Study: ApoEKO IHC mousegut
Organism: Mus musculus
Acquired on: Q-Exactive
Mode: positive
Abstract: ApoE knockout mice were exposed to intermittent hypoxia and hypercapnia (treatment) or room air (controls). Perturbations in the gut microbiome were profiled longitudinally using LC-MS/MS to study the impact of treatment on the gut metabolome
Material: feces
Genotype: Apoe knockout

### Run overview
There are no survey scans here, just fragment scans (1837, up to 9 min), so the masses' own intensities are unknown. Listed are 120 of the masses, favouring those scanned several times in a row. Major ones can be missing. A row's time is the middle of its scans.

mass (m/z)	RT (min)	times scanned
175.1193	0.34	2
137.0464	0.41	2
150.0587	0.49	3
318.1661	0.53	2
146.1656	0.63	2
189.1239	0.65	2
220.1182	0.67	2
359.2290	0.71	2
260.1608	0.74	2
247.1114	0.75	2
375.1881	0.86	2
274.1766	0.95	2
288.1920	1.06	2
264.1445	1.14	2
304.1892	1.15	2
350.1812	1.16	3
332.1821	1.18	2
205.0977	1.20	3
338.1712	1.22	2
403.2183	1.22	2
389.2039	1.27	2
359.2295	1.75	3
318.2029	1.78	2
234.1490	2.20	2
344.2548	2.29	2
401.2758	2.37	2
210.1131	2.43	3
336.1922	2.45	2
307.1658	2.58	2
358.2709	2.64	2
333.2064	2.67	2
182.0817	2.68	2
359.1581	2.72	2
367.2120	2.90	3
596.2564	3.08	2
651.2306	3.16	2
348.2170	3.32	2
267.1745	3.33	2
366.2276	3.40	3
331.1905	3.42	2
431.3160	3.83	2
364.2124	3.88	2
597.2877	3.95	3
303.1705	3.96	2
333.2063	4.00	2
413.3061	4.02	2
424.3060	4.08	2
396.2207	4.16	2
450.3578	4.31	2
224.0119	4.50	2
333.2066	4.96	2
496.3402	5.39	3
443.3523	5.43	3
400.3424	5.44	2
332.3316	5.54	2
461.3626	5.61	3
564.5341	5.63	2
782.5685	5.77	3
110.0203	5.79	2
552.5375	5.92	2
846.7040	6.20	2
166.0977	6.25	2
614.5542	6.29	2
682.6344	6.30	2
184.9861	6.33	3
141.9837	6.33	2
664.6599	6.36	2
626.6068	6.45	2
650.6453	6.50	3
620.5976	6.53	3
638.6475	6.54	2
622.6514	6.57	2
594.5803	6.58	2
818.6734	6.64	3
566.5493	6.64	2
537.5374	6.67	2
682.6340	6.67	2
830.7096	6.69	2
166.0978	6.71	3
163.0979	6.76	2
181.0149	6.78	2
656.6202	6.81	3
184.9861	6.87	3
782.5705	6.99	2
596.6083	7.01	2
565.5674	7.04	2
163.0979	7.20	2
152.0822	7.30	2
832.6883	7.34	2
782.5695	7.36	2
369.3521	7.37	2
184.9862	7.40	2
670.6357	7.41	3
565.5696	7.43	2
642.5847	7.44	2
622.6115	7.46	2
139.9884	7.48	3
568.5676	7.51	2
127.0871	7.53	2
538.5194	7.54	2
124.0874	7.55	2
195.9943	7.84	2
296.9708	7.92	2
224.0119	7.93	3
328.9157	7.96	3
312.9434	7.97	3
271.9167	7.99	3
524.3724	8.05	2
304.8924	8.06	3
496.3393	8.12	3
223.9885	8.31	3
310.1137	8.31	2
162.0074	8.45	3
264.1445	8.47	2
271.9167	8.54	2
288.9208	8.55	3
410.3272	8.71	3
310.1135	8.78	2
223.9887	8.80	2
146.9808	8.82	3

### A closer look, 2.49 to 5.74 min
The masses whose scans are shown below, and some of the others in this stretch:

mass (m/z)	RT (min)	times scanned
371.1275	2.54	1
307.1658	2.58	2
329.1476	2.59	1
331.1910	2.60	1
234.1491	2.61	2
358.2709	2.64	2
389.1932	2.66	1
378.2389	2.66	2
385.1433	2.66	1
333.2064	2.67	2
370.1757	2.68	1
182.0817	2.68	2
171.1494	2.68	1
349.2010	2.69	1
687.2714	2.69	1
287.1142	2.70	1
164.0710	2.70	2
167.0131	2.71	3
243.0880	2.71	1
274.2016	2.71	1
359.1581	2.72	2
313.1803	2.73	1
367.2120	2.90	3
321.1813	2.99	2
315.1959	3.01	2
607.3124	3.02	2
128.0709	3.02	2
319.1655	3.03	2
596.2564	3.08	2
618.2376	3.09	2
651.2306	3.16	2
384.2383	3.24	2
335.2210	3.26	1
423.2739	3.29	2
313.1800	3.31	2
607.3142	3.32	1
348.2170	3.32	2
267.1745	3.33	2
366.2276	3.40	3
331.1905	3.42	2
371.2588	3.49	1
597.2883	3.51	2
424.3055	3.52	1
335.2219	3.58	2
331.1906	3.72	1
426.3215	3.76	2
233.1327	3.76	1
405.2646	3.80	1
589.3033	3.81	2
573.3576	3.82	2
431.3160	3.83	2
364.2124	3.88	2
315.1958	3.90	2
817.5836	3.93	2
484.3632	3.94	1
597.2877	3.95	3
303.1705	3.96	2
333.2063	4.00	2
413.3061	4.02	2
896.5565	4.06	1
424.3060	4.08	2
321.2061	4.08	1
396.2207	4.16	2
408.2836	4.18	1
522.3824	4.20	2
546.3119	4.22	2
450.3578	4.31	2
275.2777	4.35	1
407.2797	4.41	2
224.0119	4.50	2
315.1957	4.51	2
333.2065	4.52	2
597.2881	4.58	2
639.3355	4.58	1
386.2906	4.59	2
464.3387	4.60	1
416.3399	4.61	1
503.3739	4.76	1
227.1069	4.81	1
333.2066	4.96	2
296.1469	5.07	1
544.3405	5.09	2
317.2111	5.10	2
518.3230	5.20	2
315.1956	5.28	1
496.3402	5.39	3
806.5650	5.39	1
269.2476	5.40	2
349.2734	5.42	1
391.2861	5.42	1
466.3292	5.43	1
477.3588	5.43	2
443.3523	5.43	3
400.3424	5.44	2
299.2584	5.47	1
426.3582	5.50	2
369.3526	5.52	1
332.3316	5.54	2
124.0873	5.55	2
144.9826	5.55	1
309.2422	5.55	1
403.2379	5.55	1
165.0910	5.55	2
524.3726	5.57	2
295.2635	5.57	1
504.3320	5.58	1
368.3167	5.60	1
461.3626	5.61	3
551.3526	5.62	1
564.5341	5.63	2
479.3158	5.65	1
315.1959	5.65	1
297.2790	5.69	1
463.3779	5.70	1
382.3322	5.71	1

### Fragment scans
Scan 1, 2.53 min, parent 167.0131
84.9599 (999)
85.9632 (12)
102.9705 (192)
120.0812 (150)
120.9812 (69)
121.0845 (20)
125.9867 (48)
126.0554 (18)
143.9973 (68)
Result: Likely calcium adduct ion: CaC5H7N2O2+. Confidence 0.86.

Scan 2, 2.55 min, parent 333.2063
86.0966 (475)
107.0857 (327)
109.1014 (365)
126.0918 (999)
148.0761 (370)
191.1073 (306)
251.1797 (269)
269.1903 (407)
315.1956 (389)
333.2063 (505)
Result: Losses from the precursor: H2O to 315.1956, CH2O2 + H2O to 269.1903. By mass alone: 126.0918 C7H12NO+, 109.1014 C8H13+, 107.0857 C8H11+, 86.0966 C5H12N+.

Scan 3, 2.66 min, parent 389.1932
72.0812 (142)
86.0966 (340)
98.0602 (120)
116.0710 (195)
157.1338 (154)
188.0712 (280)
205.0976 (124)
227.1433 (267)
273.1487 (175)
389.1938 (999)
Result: By mass alone: 157.1338 C8H17N2O+, 116.0710 C5H10NO2+, 98.0602 C5H8NO+, 86.0966 C5H12N+, 72.0812 C4H10N+. Candidate ion formulas, none certain: C18H25N6O4+ 0.46; C18H33N2O3S2+ 0.24.

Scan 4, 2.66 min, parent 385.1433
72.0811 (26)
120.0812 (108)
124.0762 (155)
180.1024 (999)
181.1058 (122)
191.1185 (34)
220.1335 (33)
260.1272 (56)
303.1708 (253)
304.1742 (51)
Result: Candidate ion formulas, none certain: C17H25N2O6S+ 0.70. The first would be C17H24N2O6S as [M+H]+. Under C17H25N2O6S+: peaks explained: 303.1708 C17H23N2O3+, 180.1024 C10H14NO2+, 124.0762 C7H10NO+, 120.0812 C8H10N+.

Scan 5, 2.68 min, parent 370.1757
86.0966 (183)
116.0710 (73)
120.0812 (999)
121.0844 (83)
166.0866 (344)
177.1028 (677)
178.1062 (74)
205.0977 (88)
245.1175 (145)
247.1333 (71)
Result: [M+H]+ of C20H23N3O4; a weak lead is Gly-Phe-Phe, NCC(=O)NC(Cc1ccccc1)C(=O)NC(Cc1ccccc1)C(=O)O or something close to it. Confidence 0.65. Likely class: Carboxylic acids and derivatives.
Fragment ions: 247.1333 = C15H19O3+ (C5H5N3O lost); 245.1175 = C15H17O3+ (C5H7N3O lost); 205.0977 = C11H13N2O2+ (C9H11NO2 lost); 177.1028 = C10H13N2O+ (C10H11NO3 lost); 166.0866 = C9H12NO2+; 120.0812 = C8H10N+; 116.0710 = C5H10NO2+; 86.0966 = C5H12N+

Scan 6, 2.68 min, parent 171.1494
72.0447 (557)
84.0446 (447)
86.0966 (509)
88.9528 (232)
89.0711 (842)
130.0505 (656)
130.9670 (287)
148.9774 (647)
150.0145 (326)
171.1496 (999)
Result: Tentative composition C9H19N2O+.

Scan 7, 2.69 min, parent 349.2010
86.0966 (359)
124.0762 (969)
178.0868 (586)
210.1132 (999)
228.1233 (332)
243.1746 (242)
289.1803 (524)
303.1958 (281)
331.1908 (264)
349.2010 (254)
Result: Losses from the precursor: H2O to 331.1908, CH2O2 to 303.1958, C2H4O2 to 289.1803. By mass alone: 124.0762 C7H10NO+, 86.0966 C5H12N+.

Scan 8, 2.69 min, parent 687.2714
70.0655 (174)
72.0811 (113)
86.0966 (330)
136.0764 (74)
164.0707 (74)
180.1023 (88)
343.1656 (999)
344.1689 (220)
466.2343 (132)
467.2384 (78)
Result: By mass alone: 136.0764 C8H10NO+, 86.0966 C5H12N+, 72.0811 C4H10N+, 70.0655 C4H8N+.

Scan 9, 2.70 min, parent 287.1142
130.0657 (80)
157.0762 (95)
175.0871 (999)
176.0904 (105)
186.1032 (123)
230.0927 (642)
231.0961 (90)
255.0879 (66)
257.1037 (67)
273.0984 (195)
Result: Tentative composition C14H15N4O3+. Confidence 0.88.
Fragment ions: 273.0984 = C13H13N4O3+ (CH2 lost); 257.1037 = C13H13N4O2+ (CH2O lost); 255.0879 = C13H11N4O2+ (CH4O lost); 230.0927 = C12H12N3O2+ (C2H3NO lost); 186.1032 = C11H12N3+ (C3H3NO3 lost); 175.0871 = C10H11N2O+ (C4H4N2O2 lost); 157.0762 = C10H9N2+ (C4H6N2O3 lost); 130.0657 = C9H8N+ (C5H7N3O3 lost)

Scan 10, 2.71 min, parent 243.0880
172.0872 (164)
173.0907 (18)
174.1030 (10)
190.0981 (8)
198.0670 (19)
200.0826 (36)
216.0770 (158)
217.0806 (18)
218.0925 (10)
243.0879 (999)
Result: Level 2: lumichrome | C12H10N4O2 | [M+H]+ | Cc1cc2nc3nc(O)nc(O)c3nc2cc1C. Class: Organoheterocyclic compounds > Pteridines and derivatives.
Fragment ions: 243.0879 = precursor; 216.0770 = C11H10N3O2+ (HCN lost); 200.0826 = C11H10N3O+ (HNCO lost); 198.0670 = C11H8N3O+ (CH3NO lost); 172.0872 = C10H10N3+ (C2HNO2 lost)

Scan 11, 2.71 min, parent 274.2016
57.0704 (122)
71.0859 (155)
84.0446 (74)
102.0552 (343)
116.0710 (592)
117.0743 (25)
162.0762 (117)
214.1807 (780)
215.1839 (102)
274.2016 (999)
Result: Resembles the [M+H]+ spectrum of a known compound (CCCCCCCCNC(CC(=O)O)C(=O)O, m/z 246.1700); the precursor differs by +C2H4. So [M+H]+ of C14H27NO4. The scaffold is a hypothesis.
Fragment ions: 274.2016 = precursor; 214.1807 = C12H24NO2+ (C2H4O2 lost); 162.0762 = C6H12NO4+ (C8H16 lost); 116.0710 = C5H10NO2+ (C9H18O2 lost); 102.0552 = C4H8NO2+ (C10H20O2 lost); 84.0446 = C4H6NO+ (C10H22O3 lost); 71.0859 = C5H11+; 57.0704 = C4H9+

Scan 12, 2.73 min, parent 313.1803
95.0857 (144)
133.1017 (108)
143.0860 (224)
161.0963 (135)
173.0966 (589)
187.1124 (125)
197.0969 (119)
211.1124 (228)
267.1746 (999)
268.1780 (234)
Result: Ion formula C20H25O3+; adduct and structure open. Confidence 1.00.
Fragment ions: 267.1746 = C19H23O+ (CH2O2 lost); 211.1124 = C15H15O+ (C5H10O2 lost); 197.0969 = C14H13O+ (C6H12O2 lost); 187.1124 = C13H15O+ (C7H10O2 lost); 173.0966 = C12H13O+ (C8H12O2 lost); 161.0963 = C11H13O+ (C9H12O2 lost); 143.0860 = C11H11+ (C9H14O3 lost); 133.1017 = C10H13+ (C10H12O3 lost); 95.0857 = C7H11+

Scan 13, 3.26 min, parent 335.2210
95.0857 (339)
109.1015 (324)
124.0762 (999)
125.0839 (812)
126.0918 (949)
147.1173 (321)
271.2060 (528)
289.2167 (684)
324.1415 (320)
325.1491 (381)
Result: Ion formula C20H31O4+; adduct and structure open. Confidence 0.99.
Fragment ions: 289.2167 = C19H29O2+ (CH2O2 lost); 271.2060 = C19H27O+ (CH2O2 + H2O lost); 147.1173 = C11H15+ (C9H16O4 lost); 109.1015 = C8H13+; 95.0857 = C7H11+
Chance of each structure for C20H30O4 [M+H]+: C=CC1(C)CC(O)C2(CCC3C(C)(C(=O)O)CCCC3(C)C2=O)C1 0.27; Agathic acid, C=C1CCC2C(C)(C(=O)O)CCCC2(C)C1CCC(C)=CC(=O)O 0.13; none of these 0.60

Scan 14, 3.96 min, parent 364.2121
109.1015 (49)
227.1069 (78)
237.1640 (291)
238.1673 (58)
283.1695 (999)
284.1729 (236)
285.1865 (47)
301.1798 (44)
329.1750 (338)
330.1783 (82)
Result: Ion C20H30NO5+, likely [M+NH4]+ of C20H26O5; structure open. Confidence 0.97. Likely class: Prenol lipids.
Fragment ions: 329.1750 = C20H25O4+ (H2O + NH3 lost); 301.1798 = C19H25O3+ (CH5NO2 lost); 285.1865 = C19H25O2+ (CH5NO3 lost); 283.1695 = C19H23O2+; 237.1640 = C18H21+; 109.1015 = C8H13+
Chance of each structure for C20H26O5 [M+NH4]+: CC(C(=O)O)c1ccc2c(c1)C(O)CC1C(C)(C(=O)O)CCCC21C (in silico) 0.08; CC(CO)c1ccc2c(c1)C(=O)CC1C(C)(C(=O)O)CCC(O)C21C 0.05; none of these 0.87

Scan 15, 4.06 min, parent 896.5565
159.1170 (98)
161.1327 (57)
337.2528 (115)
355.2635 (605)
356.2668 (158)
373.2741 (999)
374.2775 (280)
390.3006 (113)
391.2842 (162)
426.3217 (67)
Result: By mass alone: 161.1327 C12H17+, 159.1170 C12H15+.

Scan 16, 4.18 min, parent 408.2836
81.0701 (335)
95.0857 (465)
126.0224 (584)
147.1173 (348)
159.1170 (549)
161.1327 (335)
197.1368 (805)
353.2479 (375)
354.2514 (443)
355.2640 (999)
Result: Ion C24H39O5+, likely [M+H]+ of C24H38O5; structure open. Confidence 0.87. Likely class: Steroids and steroid derivatives. The selected precursor is its M+1 isotope peak.

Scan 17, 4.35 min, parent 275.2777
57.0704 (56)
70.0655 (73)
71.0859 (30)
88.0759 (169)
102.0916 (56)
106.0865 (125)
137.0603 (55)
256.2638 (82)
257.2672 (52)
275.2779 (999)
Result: Tentative composition C16H36NO2+. The selected precursor is its M+1 isotope peak. Confidence 0.90.

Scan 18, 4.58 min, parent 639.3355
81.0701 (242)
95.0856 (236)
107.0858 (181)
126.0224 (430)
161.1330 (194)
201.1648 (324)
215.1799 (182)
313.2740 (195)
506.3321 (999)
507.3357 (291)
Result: Ion C29H55N2O9S2+, likely [M+NH4]+ of C29H51NO9S2; structure open. Confidence 0.84.
Fragment ions: 313.2740 = C19H37O3+; 215.1799 = C16H23+; 201.1648 = C15H21+; 161.1330 = C12H17+; 126.0224 = C2H8NO3S+; 107.0858 = C8H11+; 95.0856 = C7H11+; 81.0701 = C6H9+

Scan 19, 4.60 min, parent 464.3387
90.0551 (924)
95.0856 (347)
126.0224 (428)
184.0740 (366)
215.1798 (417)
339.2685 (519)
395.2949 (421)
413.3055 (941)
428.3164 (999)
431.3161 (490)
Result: [M+H]+ of Alanine conjugated chenodeoxycholic acid (C27H45NO5); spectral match. CC(NC(=O)CCC(C)C1CCC2C3C(O)CC4CC(O)CCC4(C)C3CCC12C)C(=O)O Stereochemistry is not determined.
Fragment ions: 428.3164 = C27H42NO3+ (2 H2O lost); 339.2685 = C24H35O+; 215.1798 = C16H23+; 95.0856 = C7H11+; 90.0551 = C3H8NO2+

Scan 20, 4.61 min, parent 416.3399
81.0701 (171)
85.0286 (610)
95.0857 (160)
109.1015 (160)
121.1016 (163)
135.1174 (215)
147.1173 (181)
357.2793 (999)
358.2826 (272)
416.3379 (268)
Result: By mass alone: 147.1173 C11H15+, 135.1174 C10H15+, 121.1016 C9H13+, 109.1015 C8H13+, 95.0857 C7H11+, 85.0286 C4H5O2+, 81.0701 C6H9+.

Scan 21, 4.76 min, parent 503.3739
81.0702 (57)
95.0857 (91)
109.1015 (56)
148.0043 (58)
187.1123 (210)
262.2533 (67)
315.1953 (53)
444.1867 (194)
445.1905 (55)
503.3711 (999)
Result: By mass alone: 109.1015 C8H13+, 95.0857 C7H11+, 81.0702 C6H9+.

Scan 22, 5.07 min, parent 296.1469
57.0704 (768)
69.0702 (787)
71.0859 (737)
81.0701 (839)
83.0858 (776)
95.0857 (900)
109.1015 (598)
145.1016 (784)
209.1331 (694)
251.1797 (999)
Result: By mass alone: 145.1016 C11H13+, 109.1015 C8H13+, 95.0857 C7H11+, 83.0858 C6H11+, 81.0701 C6H9+, 71.0859 C5H11+, 69.0702 C5H9+, 57.0704 C4H9+.

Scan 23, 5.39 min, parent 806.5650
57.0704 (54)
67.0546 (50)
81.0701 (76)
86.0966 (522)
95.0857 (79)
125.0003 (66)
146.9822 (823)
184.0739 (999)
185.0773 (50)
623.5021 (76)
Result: Tentative composition C44H82NNaO8P+. Confidence 0.60. Likely class: Glycerophospholipids.
Fragment ions: 146.9822 = C2H5NaO4P+; 95.0857 = C7H11+; 86.0966 = C5H12N+; 81.0701 = C6H9+; 67.0546 = C5H7+; 57.0704 = C4H9+

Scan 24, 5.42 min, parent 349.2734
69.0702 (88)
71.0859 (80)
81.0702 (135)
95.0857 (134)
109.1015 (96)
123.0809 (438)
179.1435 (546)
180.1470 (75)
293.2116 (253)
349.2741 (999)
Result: Ion C22H37O3+, likely [M+H]+ of C22H36O3; structure open. A better scan would help confirm this. Confidence 0.76.
Fragment ions: 349.2741 = precursor; 293.2116 = C18H29O3+ (C4H8 lost); 179.1435 = C12H19O+ (C10H18O2 lost); 123.0809 = C8H11O+; 109.1015 = C8H13+; 95.0857 = C7H11+; 81.0702 = C6H9+; 71.0859 = C5H11+; 69.0702 = C5H9+
Chance of each structure for C22H36O3 [M+H]+: 12,15-Epoxy-13,14-dimethyleicosa-10,12,14-trienoic acid, CCCCCc1oc(C=CCCCCCCCCC(=O)O)c(C)c1C 0.38; none of these 0.62

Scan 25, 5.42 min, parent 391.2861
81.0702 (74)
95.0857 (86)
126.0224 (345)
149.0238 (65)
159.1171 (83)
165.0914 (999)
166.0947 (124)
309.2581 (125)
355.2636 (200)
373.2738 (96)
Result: Tentative composition C24H39O4+. Confidence 0.59.
Fragment ions: 373.2738 = C24H37O3+ (H2O lost); 355.2636 = C24H35O2+ (2 H2O lost); 309.2581 = C23H33+; 165.0914 = C10H13O2+; 159.1171 = C12H15+; 149.0238 = C8H5O3+; 95.0857 = C7H11+; 81.0702 = C6H9+
Chance of each structure for C24H38O4 [M+H]+: 9'-Carboxy-alpha-chromanol, Cc1c(C)c2c(c(C)c1O)CCC(C)(CCCC(C)CCCC(C)C(=O)O)O2 0.11; Apocholic acid, CC(CCC(=O)O)C1CCC2=C3CCC4CC(O)CCC4(C)C3CC(O)C21C 0.07; none of these 0.82

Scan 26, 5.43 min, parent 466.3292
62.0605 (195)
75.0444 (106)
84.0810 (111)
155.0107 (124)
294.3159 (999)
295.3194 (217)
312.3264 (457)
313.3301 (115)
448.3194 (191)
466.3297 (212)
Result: Probably LPE O-18:1, C23H48NO6P, as [M+H]+. Confidence 0.76.
Fragment ions: 466.3297 = precursor; 448.3194 = C23H47NO5P+ (H2O lost); 312.3264 = C20H42NO+ (C3H7O5P lost); 294.3159 = C20H40N+ (C3H9O6P lost); 155.0107 = C3H8O5P+; 84.0810 = C5H10N+; 75.0444 = C3H7O2+; 62.0605 = C2H8NO+

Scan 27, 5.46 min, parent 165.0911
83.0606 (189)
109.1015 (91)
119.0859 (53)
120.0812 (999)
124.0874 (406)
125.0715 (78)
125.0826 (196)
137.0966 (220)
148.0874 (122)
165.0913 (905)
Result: Losses from the precursor: CO to 137.0966. By mass alone: 148.0874 C8H10N3+, 137.0966 C9H13O+, 125.0715 C6H9N2O+, 124.0874 C6H10N3+, 120.0812 C8H10N+, 119.0859 C9H11+, 109.1015 C8H13+.

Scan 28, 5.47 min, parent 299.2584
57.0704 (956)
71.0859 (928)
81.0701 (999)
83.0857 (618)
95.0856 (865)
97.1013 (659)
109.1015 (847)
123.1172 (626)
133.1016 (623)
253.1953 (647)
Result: Ion C18H35O3+, likely [M+H]+ of C18H34O3; structure open. Confidence 0.80. Likely class: Fatty Acyls.
Fragment ions: 133.1016 = C10H13+; 123.1172 = C9H15+ (C9H20O3 lost); 109.1015 = C8H13+ (C10H22O3 lost); 97.1013 = C7H13+; 95.0856 = C7H11+; 83.0857 = C6H11+; 81.0701 = C6H9+; 71.0859 = C5H11+; 57.0704 = C4H9+
Chance of each structure for C18H34O3 [M+H]+: 9-Oxooctadecanoic acid, CCCCCCCCCC(=O)CCCCCCCC(=O)O 0.46; 10-Oxooctadecanoic acid, CCCCCCCCC(=O)CCCCCCCCC(=O)O 0.05; FA 18:1+1O, CCCCCCCCC1OC1CCCCCCCC(=O)O 0.04; none of these 0.45

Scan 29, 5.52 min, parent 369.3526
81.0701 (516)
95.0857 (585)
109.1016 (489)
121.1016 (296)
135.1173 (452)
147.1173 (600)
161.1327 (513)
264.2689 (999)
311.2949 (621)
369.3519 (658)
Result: Ion formula C27H45+; adduct and structure open. Confidence 1.00. Likely class: Steroids and steroid derivatives.
Fragment ions: 369.3519 = precursor; 161.1327 = C12H17+; 147.1173 = C11H15+; 135.1173 = C10H15+; 121.1016 = C9H13+; 109.1016 = C8H13+; 95.0857 = C7H11+; 81.0701 = C6H9+
Chance of each structure: Cholestan-3-One, CC(C)CCCC(C)C1CCC2C3CCC4CC(=O)CCC4(C)C3CCC12C as [M+H-H2O]+ 0.12; 5-beta-cholestan-3-beta,6-beta-diol, CC(C)CCCC(C)C1CCC2C3CC(O)C4CC(O)CCC4(C)C3CCC12C as [M+H-2H2O]+ 0.06; 5beta-cholestane-3alpha,7alpha-diol, CC(C)CCCC(C)C1CCC2C3C(O)CC4CC(O)CCC4(C)C3CCC12C as [M+H-2H2O]+ 0.05; Cholesta-3,5-diene, CC(C)CCCC(C)C1CCC2C3CC=C4C=CCCC4(C)C3CCC12C as [M+H]+ 0.04; none of these 0.73

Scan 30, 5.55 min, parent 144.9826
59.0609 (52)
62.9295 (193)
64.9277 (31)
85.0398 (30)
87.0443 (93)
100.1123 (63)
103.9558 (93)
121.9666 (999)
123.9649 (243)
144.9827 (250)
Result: Reads as inorganic or metal-containing ion. Confidence 0.80.

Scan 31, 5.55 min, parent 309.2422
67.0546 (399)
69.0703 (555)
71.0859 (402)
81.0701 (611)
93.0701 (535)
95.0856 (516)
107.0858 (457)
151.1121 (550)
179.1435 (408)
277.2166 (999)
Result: Probably FA 18:3;O methyl ester, C19H32O3, as [M+H]+. Confidence 0.73.
Fragment ions: 277.2166 = C18H29O2+ (CH4O lost); 179.1435 = C12H19O+ (C7H14O2 lost); 151.1121 = C10H15O+ (C9H18O2 lost); 107.0858 = C8H11+; 95.0856 = C7H11+; 93.0701 = C7H9+; 81.0701 = C6H9+; 71.0859 = C5H11+; 69.0703 = C5H9+; 67.0546 = C5H7+

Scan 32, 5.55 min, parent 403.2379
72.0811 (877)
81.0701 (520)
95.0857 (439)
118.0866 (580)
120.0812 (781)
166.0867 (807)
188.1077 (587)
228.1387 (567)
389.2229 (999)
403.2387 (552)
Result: By mass alone: 120.0812 C8H10N+, 118.0866 C5H12NO2+, 95.0857 C7H11+, 81.0701 C6H9+, 72.0811 C4H10N+. Candidate ion formulas, none certain: C26H31N2O2+ 0.46.

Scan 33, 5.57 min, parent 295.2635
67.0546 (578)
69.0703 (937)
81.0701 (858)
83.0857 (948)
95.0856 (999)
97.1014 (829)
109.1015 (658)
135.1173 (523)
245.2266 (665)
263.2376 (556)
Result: Tentatively the lipid FA 18:1;O methyl ester (C19H36O3, [M+H-H2O]+). Confidence 0.65.
Fragment ions: 263.2376 = C18H31O+ (CH4O lost); 245.2266 = C18H29+; 135.1173 = C10H15+ (C9H20O2 lost); 109.1015 = C8H13+ (C11H22O2 lost); 97.1014 = C7H13+ (C12H22O2 lost); 95.0856 = C7H11+; 83.0857 = C6H11+; 81.0701 = C6H9+; 69.0703 = C5H9+; 67.0546 = C5H7+

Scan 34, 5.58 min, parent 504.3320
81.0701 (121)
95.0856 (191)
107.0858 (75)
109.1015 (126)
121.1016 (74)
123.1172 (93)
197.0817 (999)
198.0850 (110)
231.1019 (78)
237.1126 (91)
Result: Ion C29H46NO6+, likely [M+NH4]+ of C29H42O6; structure open. Confidence 0.89.
Fragment ions: 237.1126 = C13H17O4+; 231.1019 = C14H15O3+; 197.0817 = C10H13O4+; 123.1172 = C9H15+; 121.1016 = C9H13+; 109.1015 = C8H13+; 107.0858 = C8H11+; 95.0856 = C7H11+; 81.0701 = C6H9+

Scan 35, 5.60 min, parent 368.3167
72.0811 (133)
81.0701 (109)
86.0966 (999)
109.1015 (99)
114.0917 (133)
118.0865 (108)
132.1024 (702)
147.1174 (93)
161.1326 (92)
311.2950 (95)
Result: Probably FA 16:1 amide of leucine, C22H41NO3, as [M+H]+. Confidence 0.82.
Fragment ions: 311.2950 = C20H39O2+ (C2H3NO lost); 161.1326 = C12H17+; 147.1174 = C11H15+; 132.1024 = C6H14NO2+; 118.0865 = C5H12NO2+; 114.0917 = C6H12NO+; 109.1015 = C8H13+; 86.0966 = C5H12N+; 81.0701 = C6H9+; 72.0811 = C4H10N+

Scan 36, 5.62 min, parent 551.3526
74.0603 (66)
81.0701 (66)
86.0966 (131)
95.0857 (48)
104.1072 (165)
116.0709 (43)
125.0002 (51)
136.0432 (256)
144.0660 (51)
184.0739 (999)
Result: By mass alone: 144.0660 C6H10NO3+, 104.1072 C5H14NO+, 86.0966 C5H12N+, 81.0701 C6H9+, 74.0603 C3H8NO+. Candidate ion formulas, none certain: C30H51N2O5S+ 0.28.

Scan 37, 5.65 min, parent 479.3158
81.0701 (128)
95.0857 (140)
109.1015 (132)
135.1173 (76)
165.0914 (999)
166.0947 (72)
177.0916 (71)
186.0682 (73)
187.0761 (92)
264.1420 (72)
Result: Candidate ion formulas, none certain: C31H43O4+ 0.81. Under C31H43O4+: assigned product ions: 187.0761 C12H11O2+, 177.0916 C11H13O2+, 165.0914 C10H13O2+, 135.1173 C10H15+, 109.1015 C8H13+, 95.0857 C7H11+, 81.0701 C6H9+.

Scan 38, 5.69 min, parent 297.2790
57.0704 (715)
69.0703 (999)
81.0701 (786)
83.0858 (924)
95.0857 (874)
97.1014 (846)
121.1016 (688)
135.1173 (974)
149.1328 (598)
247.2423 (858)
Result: Tentatively the lipid FA 18:1 methyl ester (C19H36O2, [M+H]+). Confidence 0.65.
Fragment ions: 247.2423 = C18H31+; 149.1328 = C11H17+; 135.1173 = C10H15+; 121.1016 = C9H13+; 97.1014 = C7H13+; 95.0857 = C7H11+; 83.0858 = C6H11+; 81.0701 = C6H9+; 69.0703 = C5H9+; 57.0704 = C4H9+

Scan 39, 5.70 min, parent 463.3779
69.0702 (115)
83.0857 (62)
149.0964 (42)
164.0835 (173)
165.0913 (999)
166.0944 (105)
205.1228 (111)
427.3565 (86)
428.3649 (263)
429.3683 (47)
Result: [M+H]+ of C29H50O4; a weak lead is Cc1c(C)c2c(c(C)c1O)CCC(C)(CCCC(C)CCCC(C)(O)CCCC(C)(C)O)O2 or something close to it. Confidence 0.51. Likely class: Prenol lipids.
Fragment ions: 428.3649 = C29H48O2+•; 427.3565 = C29H47O2+ (2 H2O lost); 205.1228 = C13H17O2+; 165.0913 = C10H13O2+; 164.0835 = C10H12O2+•; 149.0964 = C10H13O+; 83.0857 = C6H11+; 69.0702 = C5H9+
Chance of each structure for C29H50O4 [M+H]+: Cc1c(C)c2c(c(C)c1O)CCC(C)(CCCC(C)CCCC(C)(O)CCCC(C)(C)O)O2 0.15; Cc1c(C)c2c(c(C)c1O)CCC(C)(CCCC(C)CC(O)CC(C)CCCC(C)(C)O)O2 0.05; none of these 0.80

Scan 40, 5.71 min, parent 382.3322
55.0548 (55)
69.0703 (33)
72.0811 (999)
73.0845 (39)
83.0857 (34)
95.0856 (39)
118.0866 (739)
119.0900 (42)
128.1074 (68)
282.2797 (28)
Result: Tentatively the lipid FA 18:1 amide of valine (C23H43NO3, [M+H]+). Confidence 0.60.
Fragment ions: 128.1074 = C7H14NO+; 118.0866 = C5H12NO2+; 72.0811 = C4H10N+; 55.0548 = C4H7+

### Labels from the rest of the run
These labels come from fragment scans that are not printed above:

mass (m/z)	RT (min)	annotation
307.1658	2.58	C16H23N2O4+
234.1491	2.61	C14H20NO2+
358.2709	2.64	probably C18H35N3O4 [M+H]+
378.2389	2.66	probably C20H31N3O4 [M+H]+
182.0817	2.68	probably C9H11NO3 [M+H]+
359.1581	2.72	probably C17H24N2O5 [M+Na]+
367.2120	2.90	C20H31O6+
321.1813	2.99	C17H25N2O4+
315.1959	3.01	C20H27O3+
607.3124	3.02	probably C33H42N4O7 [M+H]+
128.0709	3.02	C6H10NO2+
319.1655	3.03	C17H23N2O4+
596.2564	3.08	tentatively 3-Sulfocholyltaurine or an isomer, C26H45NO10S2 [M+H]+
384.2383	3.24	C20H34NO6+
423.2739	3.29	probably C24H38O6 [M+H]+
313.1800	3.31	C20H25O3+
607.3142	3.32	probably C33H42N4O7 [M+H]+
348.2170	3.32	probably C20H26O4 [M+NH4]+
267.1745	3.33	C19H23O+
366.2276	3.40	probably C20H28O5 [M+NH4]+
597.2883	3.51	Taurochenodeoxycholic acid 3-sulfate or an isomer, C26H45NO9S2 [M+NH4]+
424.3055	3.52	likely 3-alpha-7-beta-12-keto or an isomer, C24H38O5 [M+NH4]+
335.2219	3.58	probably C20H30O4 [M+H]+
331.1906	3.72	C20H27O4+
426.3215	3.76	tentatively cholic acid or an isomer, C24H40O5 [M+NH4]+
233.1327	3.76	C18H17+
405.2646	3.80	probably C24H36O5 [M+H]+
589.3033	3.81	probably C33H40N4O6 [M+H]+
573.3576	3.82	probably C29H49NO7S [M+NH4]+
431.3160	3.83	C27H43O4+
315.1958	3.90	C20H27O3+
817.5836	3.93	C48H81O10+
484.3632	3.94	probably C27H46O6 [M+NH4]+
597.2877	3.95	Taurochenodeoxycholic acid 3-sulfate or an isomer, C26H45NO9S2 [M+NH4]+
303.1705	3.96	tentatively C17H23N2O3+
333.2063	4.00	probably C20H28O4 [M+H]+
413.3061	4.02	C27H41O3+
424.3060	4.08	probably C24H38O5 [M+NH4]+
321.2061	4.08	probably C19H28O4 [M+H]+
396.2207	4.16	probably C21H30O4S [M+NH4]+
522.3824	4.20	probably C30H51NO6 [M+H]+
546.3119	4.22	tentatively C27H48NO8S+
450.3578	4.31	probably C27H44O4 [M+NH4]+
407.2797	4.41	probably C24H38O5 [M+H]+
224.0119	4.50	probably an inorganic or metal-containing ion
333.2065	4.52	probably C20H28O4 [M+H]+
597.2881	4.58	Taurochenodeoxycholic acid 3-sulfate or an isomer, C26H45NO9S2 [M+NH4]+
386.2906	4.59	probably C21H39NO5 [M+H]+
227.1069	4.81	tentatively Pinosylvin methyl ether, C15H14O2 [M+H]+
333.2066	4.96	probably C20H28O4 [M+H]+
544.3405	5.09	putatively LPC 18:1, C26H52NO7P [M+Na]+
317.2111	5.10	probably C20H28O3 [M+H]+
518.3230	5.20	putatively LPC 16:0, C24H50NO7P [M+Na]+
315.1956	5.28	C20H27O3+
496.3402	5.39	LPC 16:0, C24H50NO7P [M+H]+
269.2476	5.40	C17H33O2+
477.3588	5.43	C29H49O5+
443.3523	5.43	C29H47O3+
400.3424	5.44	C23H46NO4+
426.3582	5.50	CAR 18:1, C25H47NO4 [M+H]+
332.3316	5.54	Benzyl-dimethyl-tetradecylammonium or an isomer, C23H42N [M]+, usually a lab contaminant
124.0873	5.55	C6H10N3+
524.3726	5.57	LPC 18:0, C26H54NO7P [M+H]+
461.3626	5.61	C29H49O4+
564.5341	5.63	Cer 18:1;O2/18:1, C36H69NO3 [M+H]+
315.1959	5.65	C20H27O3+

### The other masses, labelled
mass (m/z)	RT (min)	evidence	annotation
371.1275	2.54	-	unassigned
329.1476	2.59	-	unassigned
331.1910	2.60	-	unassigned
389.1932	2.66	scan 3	unassigned
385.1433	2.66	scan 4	unassigned
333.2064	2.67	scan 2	unassigned
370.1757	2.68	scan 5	tentatively Gly-Phe-Phe or an isomer, C20H23N3O4 [M+H]+
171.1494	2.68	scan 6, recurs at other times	tentatively C9H19N2O+ (perhaps background, or a peak's tail)
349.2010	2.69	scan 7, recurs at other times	unassigned (perhaps background, or a peak's tail)
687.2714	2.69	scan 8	unassigned
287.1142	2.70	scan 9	tentatively C14H15N4O3+
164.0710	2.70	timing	probably [M+H-H2O]+ of the molecule that gives 182.0817 (C9H11NO3)
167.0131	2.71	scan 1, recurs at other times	probably a calcium adduct ion (perhaps background, or a peak's tail)
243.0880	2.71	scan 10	putatively lumichrome, C12H10N4O2 [M+H]+
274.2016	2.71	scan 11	probably C14H27NO4 [M+H]+
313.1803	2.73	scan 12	C20H25O3+
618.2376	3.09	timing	probably [M+Na]+ of the molecule that gives 596.2564 (tentatively 3-Sulfocholyltaurine or an isomer)
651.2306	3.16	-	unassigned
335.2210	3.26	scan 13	C20H31O4+
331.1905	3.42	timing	probably [M+H-H2O]+ of the molecule that gives 366.2276 (C20H28O5)
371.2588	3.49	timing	probably [M+H-2H2O]+ of the molecule that gives 424.3055 (likely 3-alpha-7-beta-12-keto or an isomer)
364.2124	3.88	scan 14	probably C20H26O5 [M+NH4]+
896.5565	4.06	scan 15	unassigned
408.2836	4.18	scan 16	perhaps an isotope peak of C24H39O5+
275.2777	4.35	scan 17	perhaps an isotope peak of C16H36NO2+
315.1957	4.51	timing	probably [M+H-H2O]+ of the molecule that gives 333.2065 (C20H28O4)
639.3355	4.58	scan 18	probably C29H51NO9S2 [M+NH4]+
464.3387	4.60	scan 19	putatively Alanine conjugated chenodeoxycholic acid, C27H45NO5 [M+H]+
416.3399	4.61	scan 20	unassigned
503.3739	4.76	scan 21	unassigned
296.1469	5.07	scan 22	unassigned
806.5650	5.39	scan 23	tentatively C44H82NNaO8P+
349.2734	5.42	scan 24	probably C22H36O3 [M+H]+
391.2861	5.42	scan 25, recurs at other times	tentatively C24H39O4+ (perhaps background, or a peak's tail)
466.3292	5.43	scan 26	likely LPE O-18:1, C23H48NO6P [M+H]+
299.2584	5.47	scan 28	probably C18H34O3 [M+H]+
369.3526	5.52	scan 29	C27H45+
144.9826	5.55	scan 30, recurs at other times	probably an inorganic or metal-containing ion (perhaps background, or a peak's tail)
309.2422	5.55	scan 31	likely FA 18:3;O methyl ester, C19H32O3 [M+H]+
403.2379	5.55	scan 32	unassigned
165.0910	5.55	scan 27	unassigned
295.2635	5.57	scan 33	tentatively FA 18:1;O methyl ester, C19H36O3 [M+H-H2O]+
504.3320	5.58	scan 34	probably C29H42O6 [M+NH4]+
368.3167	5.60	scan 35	likely FA 16:1 amide of leucine, C22H41NO3 [M+H]+
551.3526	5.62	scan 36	unassigned
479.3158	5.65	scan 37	unassigned
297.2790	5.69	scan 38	tentatively FA 18:1 methyl ester, C19H36O2 [M+H]+
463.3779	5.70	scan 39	tentatively Cc1c(C)c2c(c(C)c1O)CCC(C)(CCCC(C)CCCC(C)(O)CCCC(C)(C)O)O2 or an isomer, C29H50O4 [M+H]+
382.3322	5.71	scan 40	tentatively FA 18:1 amide of valine, C23H43NO3 [M+H]+

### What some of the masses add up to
- At 2.68 min, 2 masses probably come from one molecule, C9H11NO3: 182.0817 [M+H]+ and 164.0710 [M+H-H2O]+.
- At 3.08 min, 2 masses probably come from one molecule, tentatively 3-Sulfocholyltaurine or an isomer (C26H45NO10S2): 596.2564 [M+H]+ and 618.2376 [M+Na]+.
- At 3.40 min, 2 masses probably come from one molecule, C20H28O5: 366.2276 [M+NH4]+ and 331.1905 [M+H-H2O]+.
- At 3.52 min, 2 masses probably come from one molecule, likely 3-alpha-7-beta-12-keto or an isomer (C24H38O5): 424.3055 [M+NH4]+ and 371.2588 [M+H-2H2O]+.
- At 4.52 min, 2 masses probably come from one molecule, C20H28O4: 333.2065 [M+H]+ and 315.1957 [M+H-H2O]+.